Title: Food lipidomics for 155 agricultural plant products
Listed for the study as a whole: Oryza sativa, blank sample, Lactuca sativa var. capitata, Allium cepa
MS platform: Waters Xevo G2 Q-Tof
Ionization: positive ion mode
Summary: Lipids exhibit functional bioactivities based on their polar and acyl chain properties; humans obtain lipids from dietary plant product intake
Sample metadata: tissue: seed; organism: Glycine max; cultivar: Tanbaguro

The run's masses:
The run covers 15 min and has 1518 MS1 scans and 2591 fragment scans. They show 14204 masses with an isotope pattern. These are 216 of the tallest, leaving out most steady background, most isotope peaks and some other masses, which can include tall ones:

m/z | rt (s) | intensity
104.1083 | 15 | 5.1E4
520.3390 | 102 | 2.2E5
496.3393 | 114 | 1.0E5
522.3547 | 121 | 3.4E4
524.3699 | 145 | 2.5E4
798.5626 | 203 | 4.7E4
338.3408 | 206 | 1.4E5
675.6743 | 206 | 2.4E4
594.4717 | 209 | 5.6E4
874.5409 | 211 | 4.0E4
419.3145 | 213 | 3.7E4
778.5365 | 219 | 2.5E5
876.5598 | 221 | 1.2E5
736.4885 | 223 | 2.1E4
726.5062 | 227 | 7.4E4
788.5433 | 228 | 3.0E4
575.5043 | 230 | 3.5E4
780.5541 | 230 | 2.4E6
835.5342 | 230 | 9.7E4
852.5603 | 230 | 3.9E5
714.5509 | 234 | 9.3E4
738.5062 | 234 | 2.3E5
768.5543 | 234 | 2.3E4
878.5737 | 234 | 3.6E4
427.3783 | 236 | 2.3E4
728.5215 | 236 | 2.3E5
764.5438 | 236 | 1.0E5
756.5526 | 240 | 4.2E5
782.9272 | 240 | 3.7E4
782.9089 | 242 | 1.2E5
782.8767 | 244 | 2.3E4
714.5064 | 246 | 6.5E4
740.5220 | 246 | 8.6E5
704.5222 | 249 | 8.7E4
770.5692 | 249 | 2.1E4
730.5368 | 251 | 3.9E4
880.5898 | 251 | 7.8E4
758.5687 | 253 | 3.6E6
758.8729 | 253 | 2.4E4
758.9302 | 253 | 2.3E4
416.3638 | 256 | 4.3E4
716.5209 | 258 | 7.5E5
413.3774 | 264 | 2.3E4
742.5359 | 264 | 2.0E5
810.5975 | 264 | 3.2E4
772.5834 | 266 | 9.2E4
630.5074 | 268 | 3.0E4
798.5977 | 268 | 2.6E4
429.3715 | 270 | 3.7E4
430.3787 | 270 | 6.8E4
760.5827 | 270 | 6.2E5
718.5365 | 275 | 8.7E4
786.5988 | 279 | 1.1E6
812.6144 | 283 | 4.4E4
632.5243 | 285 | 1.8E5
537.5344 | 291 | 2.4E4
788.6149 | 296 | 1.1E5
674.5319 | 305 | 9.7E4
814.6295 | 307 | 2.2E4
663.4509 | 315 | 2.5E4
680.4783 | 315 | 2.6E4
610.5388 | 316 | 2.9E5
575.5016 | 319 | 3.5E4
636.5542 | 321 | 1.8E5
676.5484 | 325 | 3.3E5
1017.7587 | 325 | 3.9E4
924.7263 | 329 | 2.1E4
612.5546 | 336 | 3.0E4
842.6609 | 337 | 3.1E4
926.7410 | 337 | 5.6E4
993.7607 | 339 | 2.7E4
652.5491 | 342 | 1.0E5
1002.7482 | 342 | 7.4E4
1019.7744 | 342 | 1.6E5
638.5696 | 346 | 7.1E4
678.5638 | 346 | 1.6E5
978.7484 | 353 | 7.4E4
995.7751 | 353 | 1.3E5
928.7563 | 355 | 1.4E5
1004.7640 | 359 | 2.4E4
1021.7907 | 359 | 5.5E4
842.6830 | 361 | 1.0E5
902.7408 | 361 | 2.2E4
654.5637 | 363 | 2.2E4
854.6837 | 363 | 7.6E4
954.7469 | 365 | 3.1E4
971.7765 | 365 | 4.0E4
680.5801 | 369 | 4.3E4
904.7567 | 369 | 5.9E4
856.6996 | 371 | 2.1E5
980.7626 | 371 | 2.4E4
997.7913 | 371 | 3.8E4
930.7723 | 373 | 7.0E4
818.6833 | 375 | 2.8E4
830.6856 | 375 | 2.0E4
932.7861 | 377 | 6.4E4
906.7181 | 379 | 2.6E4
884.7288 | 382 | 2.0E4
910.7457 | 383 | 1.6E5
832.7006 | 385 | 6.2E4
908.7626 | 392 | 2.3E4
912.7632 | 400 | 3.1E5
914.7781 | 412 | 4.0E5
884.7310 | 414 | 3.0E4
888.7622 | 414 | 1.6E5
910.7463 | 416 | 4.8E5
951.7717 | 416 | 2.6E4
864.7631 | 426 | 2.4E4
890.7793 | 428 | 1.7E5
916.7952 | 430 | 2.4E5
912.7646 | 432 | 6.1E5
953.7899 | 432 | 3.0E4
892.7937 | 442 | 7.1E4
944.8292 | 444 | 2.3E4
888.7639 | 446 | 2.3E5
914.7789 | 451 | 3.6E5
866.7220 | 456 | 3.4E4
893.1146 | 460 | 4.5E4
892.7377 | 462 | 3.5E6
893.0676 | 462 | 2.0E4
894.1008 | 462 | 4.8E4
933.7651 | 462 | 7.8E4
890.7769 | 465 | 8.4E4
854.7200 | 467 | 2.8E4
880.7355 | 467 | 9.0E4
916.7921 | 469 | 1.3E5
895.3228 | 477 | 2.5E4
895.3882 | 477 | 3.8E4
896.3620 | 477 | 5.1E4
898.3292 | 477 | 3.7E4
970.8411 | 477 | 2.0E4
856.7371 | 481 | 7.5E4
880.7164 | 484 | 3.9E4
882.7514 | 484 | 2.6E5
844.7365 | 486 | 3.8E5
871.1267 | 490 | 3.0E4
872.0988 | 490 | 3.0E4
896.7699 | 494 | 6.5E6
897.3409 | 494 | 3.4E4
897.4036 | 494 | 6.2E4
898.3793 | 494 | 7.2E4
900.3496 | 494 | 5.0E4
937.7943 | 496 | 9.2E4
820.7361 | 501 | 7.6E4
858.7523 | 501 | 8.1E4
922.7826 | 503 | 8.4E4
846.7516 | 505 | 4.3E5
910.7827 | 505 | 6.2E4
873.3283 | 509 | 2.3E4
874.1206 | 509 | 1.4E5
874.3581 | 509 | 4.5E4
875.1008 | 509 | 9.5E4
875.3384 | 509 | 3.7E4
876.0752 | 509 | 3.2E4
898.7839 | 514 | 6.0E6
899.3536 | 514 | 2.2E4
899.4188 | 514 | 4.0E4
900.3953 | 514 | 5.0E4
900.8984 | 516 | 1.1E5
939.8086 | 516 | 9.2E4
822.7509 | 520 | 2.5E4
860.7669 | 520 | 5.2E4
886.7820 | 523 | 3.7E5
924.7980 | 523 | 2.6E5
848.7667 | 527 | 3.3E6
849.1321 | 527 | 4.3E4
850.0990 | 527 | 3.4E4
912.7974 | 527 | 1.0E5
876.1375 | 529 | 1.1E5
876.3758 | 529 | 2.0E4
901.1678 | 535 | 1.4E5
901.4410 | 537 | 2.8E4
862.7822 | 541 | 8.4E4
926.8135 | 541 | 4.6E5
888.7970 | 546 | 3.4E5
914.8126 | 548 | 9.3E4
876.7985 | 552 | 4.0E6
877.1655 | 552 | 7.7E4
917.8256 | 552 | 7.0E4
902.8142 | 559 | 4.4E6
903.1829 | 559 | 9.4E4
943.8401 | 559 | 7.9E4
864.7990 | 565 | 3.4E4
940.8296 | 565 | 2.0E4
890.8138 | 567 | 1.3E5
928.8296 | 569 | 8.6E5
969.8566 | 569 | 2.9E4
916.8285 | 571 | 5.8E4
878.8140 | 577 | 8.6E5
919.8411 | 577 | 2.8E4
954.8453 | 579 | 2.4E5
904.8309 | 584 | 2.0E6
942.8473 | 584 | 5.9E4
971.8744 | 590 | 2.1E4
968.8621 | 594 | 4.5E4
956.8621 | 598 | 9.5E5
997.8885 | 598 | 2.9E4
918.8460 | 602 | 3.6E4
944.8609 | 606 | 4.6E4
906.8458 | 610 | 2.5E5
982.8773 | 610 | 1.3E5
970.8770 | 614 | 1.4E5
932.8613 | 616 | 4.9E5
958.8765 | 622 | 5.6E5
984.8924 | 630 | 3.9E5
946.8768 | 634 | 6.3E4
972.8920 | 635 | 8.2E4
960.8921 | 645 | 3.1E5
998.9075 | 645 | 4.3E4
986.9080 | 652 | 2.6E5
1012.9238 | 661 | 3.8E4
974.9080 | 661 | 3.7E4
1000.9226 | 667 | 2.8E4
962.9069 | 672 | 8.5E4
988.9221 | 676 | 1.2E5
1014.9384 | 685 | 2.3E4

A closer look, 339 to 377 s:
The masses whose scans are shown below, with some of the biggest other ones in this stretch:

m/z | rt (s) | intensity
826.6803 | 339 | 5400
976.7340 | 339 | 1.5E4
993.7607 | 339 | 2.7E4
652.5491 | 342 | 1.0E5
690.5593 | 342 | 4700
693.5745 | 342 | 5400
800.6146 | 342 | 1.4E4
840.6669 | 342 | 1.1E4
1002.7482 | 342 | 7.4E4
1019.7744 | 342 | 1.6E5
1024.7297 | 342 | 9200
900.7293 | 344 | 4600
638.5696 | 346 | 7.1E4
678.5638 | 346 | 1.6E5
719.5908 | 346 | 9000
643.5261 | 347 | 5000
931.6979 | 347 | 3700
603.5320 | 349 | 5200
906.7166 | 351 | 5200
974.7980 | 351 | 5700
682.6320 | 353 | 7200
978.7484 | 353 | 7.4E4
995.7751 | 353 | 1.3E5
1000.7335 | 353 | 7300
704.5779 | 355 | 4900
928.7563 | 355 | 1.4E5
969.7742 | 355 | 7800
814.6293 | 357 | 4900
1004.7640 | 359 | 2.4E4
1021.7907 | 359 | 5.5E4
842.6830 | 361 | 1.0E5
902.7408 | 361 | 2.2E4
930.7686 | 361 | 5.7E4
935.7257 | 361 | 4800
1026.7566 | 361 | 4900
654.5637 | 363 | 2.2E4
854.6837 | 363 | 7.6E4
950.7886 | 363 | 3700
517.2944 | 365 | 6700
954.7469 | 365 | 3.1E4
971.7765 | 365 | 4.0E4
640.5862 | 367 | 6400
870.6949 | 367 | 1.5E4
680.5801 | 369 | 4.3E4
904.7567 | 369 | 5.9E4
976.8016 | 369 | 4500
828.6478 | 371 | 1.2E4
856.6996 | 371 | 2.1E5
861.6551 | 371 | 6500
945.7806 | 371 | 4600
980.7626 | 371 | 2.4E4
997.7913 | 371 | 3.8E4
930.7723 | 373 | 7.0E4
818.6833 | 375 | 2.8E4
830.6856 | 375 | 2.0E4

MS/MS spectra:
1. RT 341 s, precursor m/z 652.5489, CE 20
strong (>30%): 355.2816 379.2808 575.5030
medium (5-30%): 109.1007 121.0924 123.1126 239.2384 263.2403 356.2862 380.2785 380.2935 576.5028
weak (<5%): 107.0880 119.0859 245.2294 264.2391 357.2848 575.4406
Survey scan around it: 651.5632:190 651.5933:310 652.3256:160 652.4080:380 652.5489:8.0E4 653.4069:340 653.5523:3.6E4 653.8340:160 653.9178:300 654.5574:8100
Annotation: Best ion formula, uncertain: C39H74NO6+. This scan alone may not settle the call.

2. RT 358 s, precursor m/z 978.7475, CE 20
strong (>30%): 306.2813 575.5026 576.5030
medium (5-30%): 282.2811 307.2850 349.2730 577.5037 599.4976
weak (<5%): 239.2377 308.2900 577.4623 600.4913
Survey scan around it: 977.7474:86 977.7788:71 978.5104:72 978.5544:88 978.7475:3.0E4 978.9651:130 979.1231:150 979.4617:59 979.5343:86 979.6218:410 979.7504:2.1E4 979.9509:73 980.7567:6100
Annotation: The ion is C57H105NO9P+.

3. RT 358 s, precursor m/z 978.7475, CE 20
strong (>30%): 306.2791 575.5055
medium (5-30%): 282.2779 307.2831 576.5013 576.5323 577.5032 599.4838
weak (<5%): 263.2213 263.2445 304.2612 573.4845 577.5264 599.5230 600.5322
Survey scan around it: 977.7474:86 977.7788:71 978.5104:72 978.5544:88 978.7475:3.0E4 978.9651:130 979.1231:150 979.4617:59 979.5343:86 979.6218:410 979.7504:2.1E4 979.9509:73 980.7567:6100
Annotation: C57H105NO9P+; most likely C57H104NO9P as [M+H]+. No structure assigned. Estimated probability 0.97. Likely class: Glycerophospholipids.
Structure candidates for C57H104NO9P [M+H]+, most likely first:
- CCCCCC=CCC=CCCCCCCCC(=O)NCCOP(=O)(O)OCC(COC(=O)CCCCCCCCCCCCCCC)OC(=O)CCCCCCCC=CCC=CCCCCC (0.45)
- CCCCCC=CCC=CCCCCCCCC(=O)NCCOP(=O)(O)OCC(COC(=O)CCCCCCCC=CCC=CCCCCC)OC(=O)CCCCCCCCCCCCCCC (0.25)
- none of these (0.30)

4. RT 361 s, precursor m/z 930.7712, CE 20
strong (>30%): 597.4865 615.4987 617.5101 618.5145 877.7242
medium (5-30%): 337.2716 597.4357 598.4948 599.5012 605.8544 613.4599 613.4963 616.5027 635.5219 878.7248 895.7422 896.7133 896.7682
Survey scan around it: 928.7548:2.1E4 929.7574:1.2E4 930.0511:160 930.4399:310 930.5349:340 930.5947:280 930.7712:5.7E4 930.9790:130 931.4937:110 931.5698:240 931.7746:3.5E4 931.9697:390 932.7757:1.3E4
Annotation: Lipid TG 54:5;O2 (C57H100O8, [M+NH4]+), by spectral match.

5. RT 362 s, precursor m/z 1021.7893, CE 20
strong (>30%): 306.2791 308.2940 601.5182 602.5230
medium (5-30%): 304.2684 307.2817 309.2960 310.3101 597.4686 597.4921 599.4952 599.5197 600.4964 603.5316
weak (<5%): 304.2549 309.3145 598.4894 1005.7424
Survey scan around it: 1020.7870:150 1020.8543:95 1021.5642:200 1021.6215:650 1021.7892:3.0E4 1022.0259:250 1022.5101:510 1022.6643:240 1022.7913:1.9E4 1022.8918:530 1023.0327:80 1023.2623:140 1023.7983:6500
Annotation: Fragments: 308.2940 C20H38NO+, 306.2791 C20H36NO+. C59H110N2O9P+; most likely C59H106NO9P as [M+NH4]+. No structure assigned. Estimated probability 0.70.
Structure candidates for C59H106NO9P [M+NH4]+, most likely first:
- CCCCCC=CCC=CCCCCCCCC(=O)NCCOP(=O)(O)OCC(COC(=O)CCCCCCCC=CCCCCCCCC)OC(=O)CCCCCCCC=CCC=CCCCCC (0.18)
- none of these (0.82)

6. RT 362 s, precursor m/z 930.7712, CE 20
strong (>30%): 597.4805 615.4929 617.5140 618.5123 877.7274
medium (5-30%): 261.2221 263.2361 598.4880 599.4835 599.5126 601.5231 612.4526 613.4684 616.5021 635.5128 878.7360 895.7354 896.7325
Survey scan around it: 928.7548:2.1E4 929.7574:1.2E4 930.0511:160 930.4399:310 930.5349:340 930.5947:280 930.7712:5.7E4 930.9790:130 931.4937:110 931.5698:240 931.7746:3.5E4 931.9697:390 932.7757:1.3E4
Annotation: Neutral losses: H2O + NH3 to 895.7354. Best ion formula, uncertain: C57H104NO8+. This scan alone may not settle the call. Estimated probability 0.78.

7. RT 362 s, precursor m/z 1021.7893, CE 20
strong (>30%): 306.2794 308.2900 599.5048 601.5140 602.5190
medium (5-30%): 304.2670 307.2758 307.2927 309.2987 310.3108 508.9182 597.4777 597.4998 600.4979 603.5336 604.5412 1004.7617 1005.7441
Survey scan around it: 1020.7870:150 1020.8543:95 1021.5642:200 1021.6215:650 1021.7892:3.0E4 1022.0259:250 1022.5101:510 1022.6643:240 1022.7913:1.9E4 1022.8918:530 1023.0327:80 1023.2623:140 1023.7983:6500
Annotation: Best ion formula, uncertain: C59H110N2O9P+. Estimated probability 0.73.
Structure candidates for C59H106NO9P [M+NH4]+, most likely first:
- CCCCCC=CCC=CCCCCCCCC(=O)NCCOP(=O)(O)OCC(COC(=O)CCCCCCCC=CCCCCCCCC)OC(=O)CCCCCCCC=CCC=CCCCCC (0.18)
- none of these (0.82)

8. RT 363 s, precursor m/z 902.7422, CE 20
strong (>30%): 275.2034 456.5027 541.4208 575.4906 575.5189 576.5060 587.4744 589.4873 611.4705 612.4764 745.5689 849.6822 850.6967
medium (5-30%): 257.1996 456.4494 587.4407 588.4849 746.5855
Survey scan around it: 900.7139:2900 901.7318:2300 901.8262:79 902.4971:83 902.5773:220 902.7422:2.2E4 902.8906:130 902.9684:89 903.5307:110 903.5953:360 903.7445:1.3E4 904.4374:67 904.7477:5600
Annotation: The ion is C55H100NO8+. This scan alone may not settle the call.

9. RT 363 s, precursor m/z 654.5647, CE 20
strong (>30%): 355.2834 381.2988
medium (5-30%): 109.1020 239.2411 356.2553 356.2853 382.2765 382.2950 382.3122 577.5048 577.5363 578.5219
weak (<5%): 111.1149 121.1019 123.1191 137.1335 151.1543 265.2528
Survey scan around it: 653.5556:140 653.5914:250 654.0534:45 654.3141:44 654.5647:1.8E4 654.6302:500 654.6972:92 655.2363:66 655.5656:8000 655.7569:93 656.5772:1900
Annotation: Fragments: 382.2950 C22H40NO4+, 381.2988 C23H41O4+, 355.2834 C21H39O4+, 109.1020 C8H13+. Best ion formula, uncertain: C39H76NO6+.

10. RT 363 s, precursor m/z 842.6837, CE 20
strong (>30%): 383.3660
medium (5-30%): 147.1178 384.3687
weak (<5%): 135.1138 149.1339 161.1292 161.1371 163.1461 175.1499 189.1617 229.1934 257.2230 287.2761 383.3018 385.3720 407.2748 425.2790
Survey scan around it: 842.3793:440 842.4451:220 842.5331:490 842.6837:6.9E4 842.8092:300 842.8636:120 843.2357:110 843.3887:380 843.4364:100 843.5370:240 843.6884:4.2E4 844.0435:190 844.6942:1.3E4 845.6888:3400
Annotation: By mass alone: 147.1178 C11H15+. No formula scored well. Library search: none.

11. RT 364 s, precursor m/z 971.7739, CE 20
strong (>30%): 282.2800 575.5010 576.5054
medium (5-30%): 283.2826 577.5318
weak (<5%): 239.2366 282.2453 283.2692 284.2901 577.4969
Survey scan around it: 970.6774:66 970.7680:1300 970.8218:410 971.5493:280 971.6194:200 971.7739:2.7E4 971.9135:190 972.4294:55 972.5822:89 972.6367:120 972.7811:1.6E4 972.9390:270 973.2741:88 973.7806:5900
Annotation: C55H108N2O9P+; most likely C55H104NO9P as [M+NH4]+. No structure assigned. Estimated probability 0.81. Likely class: Glycerophospholipids.
Structure candidates for C55H104NO9P [M+NH4]+, most likely first:
- CCCCCC=CCC=CCCCCCCCC(=O)OCC(COP(=O)(O)OCCNC(=O)CCCCCCCCCCCCCCC)OC(=O)CCCCCCCCCCCCCCC (0.21)
- CCCCCC=CCC=CCCCCCCCC(=O)OC(COC(=O)CCCCCCCCCCCCCCC)COP(=O)(O)OCCNC(=O)CCCCCCCCCCCCCCC (0.18)
- none of these (0.61)

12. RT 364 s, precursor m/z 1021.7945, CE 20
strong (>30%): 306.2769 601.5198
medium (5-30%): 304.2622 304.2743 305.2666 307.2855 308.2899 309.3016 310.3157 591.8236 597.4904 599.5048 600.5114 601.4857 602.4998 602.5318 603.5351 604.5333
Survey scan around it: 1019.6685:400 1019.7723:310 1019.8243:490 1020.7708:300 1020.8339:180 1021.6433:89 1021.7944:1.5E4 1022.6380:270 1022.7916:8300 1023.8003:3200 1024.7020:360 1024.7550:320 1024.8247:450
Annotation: Best ion formula, uncertain: C59H110N2O9P+. Estimated probability 0.75.

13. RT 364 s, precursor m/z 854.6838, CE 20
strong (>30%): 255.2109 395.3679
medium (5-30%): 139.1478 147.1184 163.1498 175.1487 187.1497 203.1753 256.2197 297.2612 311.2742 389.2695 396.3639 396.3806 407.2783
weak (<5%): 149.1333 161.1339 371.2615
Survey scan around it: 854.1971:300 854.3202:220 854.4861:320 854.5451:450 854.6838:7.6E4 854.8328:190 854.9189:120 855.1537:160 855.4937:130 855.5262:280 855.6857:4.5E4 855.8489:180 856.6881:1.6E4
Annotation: Fragments: 396.3639 C28H46N+, 395.3679 C29H47+, 311.2742 C23H35+, 255.2109 C19H27+. The ion is C53H92NO7+. Estimated probability 0.96. Likely class: Steroids and steroid derivatives.

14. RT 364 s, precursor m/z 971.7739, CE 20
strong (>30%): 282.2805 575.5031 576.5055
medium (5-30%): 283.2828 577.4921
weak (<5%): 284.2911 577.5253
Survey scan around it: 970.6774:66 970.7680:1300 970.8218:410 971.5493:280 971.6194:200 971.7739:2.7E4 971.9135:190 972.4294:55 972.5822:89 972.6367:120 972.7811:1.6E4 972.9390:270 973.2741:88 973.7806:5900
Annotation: C55H108N2O9P+; most likely C55H104NO9P as [M+NH4]+. No structure assigned. Estimated probability 0.82. Likely class: Glycerophospholipids.
Structure candidates for C55H104NO9P [M+NH4]+, most likely first:
- CCCCCC=CCC=CCCCCCCCC(=O)OCC(COP(=O)(O)OCCNC(=O)CCCCCCCCCCCCCCC)OC(=O)CCCCCCCCCCCCCCC (0.21)
- CCCCCC=CCC=CCCCCCCCC(=O)OC(COC(=O)CCCCCCCCCCCCCCC)COP(=O)(O)OCCNC(=O)CCCCCCCCCCCCCCC (0.18)
- none of these (0.61)

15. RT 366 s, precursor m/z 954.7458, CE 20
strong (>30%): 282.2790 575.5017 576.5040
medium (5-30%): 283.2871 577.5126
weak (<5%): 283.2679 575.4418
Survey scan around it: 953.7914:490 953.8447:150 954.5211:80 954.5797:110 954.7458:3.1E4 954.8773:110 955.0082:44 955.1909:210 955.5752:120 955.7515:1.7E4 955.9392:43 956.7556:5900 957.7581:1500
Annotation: Elutes with scan 11, and the two masses fit one molecule, C55H104NO9P, as [M+NH4]+ there and [M+H]+ here. That would make the ion C55H105NO9P+.
Structure candidates for C55H104NO9P [M+H]+, most likely first:
- CCCCCC=CCC=CCCCCCCCC(=O)OCC(COP(=O)(O)OCCNC(=O)CCCCCCCCCCCCCCC)OC(=O)CCCCCCCCCCCCCCC (0.20)
- CCCCCC=CCC=CCCCCCCCC(=O)OC(COC(=O)CCCCCCCCCCCCCCC)COP(=O)(O)OCCNC(=O)CCCCCCCCCCCCCCC (0.10)
- CCCCCC=CCC=CCCCCCCCCCCCC(=O)OC(COC(=O)CCCCCCCCCCC)COP(=O)(O)OCCNC(=O)CCCCCCCCCCCCCCC (0.05)
- none of these (0.65)

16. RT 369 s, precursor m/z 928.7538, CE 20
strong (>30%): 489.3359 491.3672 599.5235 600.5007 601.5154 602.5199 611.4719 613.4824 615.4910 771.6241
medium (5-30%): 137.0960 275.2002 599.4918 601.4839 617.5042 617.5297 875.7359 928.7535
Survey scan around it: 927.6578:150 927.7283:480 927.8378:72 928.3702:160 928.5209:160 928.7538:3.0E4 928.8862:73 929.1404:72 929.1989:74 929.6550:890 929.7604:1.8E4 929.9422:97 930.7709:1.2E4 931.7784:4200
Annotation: The ion is C57H102NO8+. This scan alone may not settle the call. Estimated probability 0.95.

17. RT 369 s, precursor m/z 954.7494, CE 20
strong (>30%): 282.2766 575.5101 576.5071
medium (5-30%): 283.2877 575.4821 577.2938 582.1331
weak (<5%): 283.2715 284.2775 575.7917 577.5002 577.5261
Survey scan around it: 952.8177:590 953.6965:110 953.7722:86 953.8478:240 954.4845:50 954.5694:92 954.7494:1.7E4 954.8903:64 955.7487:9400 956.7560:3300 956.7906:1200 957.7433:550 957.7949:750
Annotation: Comes out with scan 11, and the two masses fit one molecule, C55H104NO9P, as [M+NH4]+ there and [M+H]+ here. So this ion is probably C55H105NO9P+.

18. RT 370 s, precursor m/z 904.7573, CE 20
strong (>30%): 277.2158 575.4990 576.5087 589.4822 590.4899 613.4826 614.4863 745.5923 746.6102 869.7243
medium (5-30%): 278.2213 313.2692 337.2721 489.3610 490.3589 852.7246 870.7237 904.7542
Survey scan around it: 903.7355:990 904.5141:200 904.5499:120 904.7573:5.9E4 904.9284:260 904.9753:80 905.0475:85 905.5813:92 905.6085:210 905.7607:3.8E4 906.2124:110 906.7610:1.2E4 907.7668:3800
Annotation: Neutral losses: H2O + NH3 to 869.7243. The ion is C55H102NO8+. Estimated probability 0.99. Likely class: Glycerolipids.

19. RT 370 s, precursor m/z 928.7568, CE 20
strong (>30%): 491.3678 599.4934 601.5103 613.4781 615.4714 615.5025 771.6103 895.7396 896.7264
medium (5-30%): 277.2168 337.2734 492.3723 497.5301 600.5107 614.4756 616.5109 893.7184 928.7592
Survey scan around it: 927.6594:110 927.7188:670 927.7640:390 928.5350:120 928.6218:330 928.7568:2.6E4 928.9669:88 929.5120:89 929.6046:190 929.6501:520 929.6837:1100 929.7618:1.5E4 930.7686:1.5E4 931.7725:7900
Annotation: The ion is C57H102NO8+. Estimated probability 0.94. Likely class: Glycerolipids.

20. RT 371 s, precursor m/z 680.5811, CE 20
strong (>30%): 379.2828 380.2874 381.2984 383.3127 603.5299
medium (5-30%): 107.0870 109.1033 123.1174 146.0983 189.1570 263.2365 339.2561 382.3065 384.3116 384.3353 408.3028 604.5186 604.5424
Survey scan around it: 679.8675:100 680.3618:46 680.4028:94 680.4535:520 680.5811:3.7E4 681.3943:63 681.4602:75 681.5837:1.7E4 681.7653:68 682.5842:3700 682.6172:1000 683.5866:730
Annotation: Best ion formula, uncertain: C41H78NO6+. This scan alone may not settle the call. Estimated probability 0.85.

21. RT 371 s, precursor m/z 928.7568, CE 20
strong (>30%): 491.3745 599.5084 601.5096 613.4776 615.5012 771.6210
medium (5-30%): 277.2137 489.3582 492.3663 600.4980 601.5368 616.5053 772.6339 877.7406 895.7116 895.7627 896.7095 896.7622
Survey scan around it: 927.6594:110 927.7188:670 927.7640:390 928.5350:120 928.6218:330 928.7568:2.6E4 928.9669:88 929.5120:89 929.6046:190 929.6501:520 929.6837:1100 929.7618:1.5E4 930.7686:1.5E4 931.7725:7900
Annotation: Fragment formulas: 615.5012 C39H67O5+, 601.5368 C36H73O6+, 491.3745 C30H51O5+. Best ion formula, uncertain: C57H102NO8+. Estimated probability 0.66.

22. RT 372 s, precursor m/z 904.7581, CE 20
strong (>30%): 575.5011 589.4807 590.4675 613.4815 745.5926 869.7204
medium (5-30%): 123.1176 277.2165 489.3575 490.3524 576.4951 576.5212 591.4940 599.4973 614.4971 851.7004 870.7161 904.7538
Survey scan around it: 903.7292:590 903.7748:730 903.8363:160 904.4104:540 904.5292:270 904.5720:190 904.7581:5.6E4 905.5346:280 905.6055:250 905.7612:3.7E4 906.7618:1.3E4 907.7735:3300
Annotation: Neutral losses: H2O + NH3 to 869.7204. Best ion formula, uncertain: C55H102NO8+. Estimated probability 0.65.

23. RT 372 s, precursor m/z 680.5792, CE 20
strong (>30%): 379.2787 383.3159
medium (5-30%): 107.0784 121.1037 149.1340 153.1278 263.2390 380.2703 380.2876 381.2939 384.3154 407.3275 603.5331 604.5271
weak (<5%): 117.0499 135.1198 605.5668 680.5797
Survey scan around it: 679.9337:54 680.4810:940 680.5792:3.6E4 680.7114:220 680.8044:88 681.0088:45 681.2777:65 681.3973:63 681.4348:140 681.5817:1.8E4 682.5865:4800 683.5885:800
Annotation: Best ion formula, uncertain: C41H78NO6+. This scan alone may not settle the call. Some main peaks are unassigned, so the spectrum may be mixed.

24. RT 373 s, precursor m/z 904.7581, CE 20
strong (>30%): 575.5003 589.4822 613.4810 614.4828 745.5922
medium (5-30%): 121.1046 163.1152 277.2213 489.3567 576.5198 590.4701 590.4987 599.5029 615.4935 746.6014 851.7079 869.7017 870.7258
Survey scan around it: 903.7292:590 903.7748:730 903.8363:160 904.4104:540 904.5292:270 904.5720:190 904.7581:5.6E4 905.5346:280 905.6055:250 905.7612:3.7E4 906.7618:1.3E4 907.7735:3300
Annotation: Best ion formula, uncertain: C55H102NO8+.

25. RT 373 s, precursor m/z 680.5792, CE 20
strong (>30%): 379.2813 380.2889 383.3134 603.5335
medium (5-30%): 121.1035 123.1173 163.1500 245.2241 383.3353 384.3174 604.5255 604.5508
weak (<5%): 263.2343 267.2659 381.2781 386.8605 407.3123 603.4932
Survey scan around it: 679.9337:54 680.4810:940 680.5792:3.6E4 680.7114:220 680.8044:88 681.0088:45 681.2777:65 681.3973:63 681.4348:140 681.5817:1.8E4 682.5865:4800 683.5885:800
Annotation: Best ion formula, uncertain: C41H78NO6+. This scan alone may not settle the call.

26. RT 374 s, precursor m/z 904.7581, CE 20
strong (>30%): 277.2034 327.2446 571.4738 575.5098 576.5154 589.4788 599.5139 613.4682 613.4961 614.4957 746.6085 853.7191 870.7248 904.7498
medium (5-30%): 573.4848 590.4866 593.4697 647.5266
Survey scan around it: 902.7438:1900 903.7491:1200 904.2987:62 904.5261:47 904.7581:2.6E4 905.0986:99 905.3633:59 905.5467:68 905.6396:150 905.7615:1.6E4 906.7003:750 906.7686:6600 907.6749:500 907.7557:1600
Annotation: The ion is C55H102NO8+. Estimated probability 0.97. Likely class: Glycerolipids. This scan alone may not settle the call.

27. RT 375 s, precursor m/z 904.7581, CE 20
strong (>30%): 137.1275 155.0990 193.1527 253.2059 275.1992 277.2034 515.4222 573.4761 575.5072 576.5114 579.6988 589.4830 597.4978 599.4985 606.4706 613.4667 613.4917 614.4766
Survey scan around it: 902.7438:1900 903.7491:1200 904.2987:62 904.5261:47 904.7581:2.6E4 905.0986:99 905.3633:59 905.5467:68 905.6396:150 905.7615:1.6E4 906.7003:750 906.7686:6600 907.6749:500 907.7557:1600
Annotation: The ion is C55H102NO8+. Estimated probability 0.97. Likely class: Glycerolipids. This scan alone may not settle the call.

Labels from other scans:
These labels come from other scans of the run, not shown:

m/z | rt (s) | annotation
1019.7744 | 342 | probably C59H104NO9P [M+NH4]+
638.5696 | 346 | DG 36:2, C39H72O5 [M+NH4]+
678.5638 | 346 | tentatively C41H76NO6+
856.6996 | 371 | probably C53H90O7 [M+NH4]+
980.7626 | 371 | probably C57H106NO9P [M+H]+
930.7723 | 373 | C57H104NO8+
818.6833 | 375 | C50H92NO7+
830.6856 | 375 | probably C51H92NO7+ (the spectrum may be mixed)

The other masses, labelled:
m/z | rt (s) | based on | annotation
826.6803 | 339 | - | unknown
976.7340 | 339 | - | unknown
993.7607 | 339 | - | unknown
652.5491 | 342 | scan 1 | tentatively C39H74NO6+
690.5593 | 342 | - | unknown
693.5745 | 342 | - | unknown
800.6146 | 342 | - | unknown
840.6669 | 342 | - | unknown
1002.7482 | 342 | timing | probably [M+H]+ of the molecule that gives 1019.7744 (C59H104NO9P)
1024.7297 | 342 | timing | probably [M+Na]+ of the molecule that gives 1019.7744 (C59H104NO9P)
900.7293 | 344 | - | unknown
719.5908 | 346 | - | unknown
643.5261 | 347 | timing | probably [M+Na]+ of the molecule that gives 638.5696 (DG 36:2)
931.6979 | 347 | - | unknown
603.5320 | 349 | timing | probably [M+H-H2O]+ of the molecule that gives 638.5696 (DG 36:2)
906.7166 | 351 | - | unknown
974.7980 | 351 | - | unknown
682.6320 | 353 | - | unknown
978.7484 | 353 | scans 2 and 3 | probably C57H104NO9P [M+H]+
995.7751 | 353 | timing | probably [M+NH4]+ of the molecule that gives 978.7484 (C57H104NO9P)
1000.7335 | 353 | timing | probably [M+Na]+ of the molecule that gives 978.7484 (C57H104NO9P)
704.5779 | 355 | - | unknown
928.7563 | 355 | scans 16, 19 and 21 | probably C57H102NO8+
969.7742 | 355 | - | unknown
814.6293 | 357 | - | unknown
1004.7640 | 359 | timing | probably [M+H]+ of the molecule that gives 1021.7907 (C59H106NO9P)
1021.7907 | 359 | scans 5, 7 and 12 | probably C59H106NO9P [M+NH4]+
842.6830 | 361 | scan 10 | unknown
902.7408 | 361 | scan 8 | probably C55H100NO8+
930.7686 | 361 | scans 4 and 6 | putatively TG 54:5;O2, C57H100O8 [M+NH4]+
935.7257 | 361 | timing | probably [M+Na]+ of the molecule that gives 930.7686 (putatively TG 54:5;O2)
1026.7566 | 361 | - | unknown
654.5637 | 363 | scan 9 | tentatively C39H76NO6+
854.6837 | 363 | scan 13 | C53H92NO7+
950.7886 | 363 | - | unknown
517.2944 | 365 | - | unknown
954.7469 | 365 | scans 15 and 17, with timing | probably [M+H]+ of the molecule that gives 971.7765 (C55H104NO9P)
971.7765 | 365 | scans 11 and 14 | probably C55H104NO9P [M+NH4]+
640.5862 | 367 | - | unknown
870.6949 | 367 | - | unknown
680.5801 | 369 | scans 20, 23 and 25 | tentatively C41H78NO6+
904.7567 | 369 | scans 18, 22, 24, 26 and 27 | C55H102NO8+
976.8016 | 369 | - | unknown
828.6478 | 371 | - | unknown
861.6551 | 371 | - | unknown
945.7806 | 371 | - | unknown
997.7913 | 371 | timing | probably [M+NH4]+ of the molecule that gives 980.7626 (C57H106NO9P)

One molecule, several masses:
- At 342 s, 3 masses probably come from one molecule, C59H104NO9P: 1019.7744 [M+NH4]+, 1002.7482 [M+H]+ and 1024.7297 [M+Na]+.
- At 346 s, 3 masses probably come from one molecule, DG 36:2 (C39H72O5): 638.5696 [M+NH4]+, 643.5261 [M+Na]+ and 603.5320 [M+H-H2O]+.
- At 353 s, 3 masses probably come from one molecule, C57H104NO9P: 978.7484 [M+H]+, 1000.7335 [M+Na]+ and 995.7751 [M+NH4]+.
- At 359 s, 2 masses probably come from one molecule, C59H106NO9P: 1021.7907 [M+NH4]+ and 1004.7640 [M+H]+.
- At 361 s, 2 masses probably come from one molecule, putatively TG 54:5;O2 (C57H100O8): 930.7686 [M+NH4]+ and 935.7257 [M+Na]+.
- At 365 s, 2 masses probably come from one molecule, C55H104NO9P: 971.7765 [M+NH4]+ and 954.7469 [M+H]+.
- At 371 s, 2 masses probably come from one molecule, C57H106NO9P: 980.7626 [M+H]+ and 997.7913 [M+NH4]+.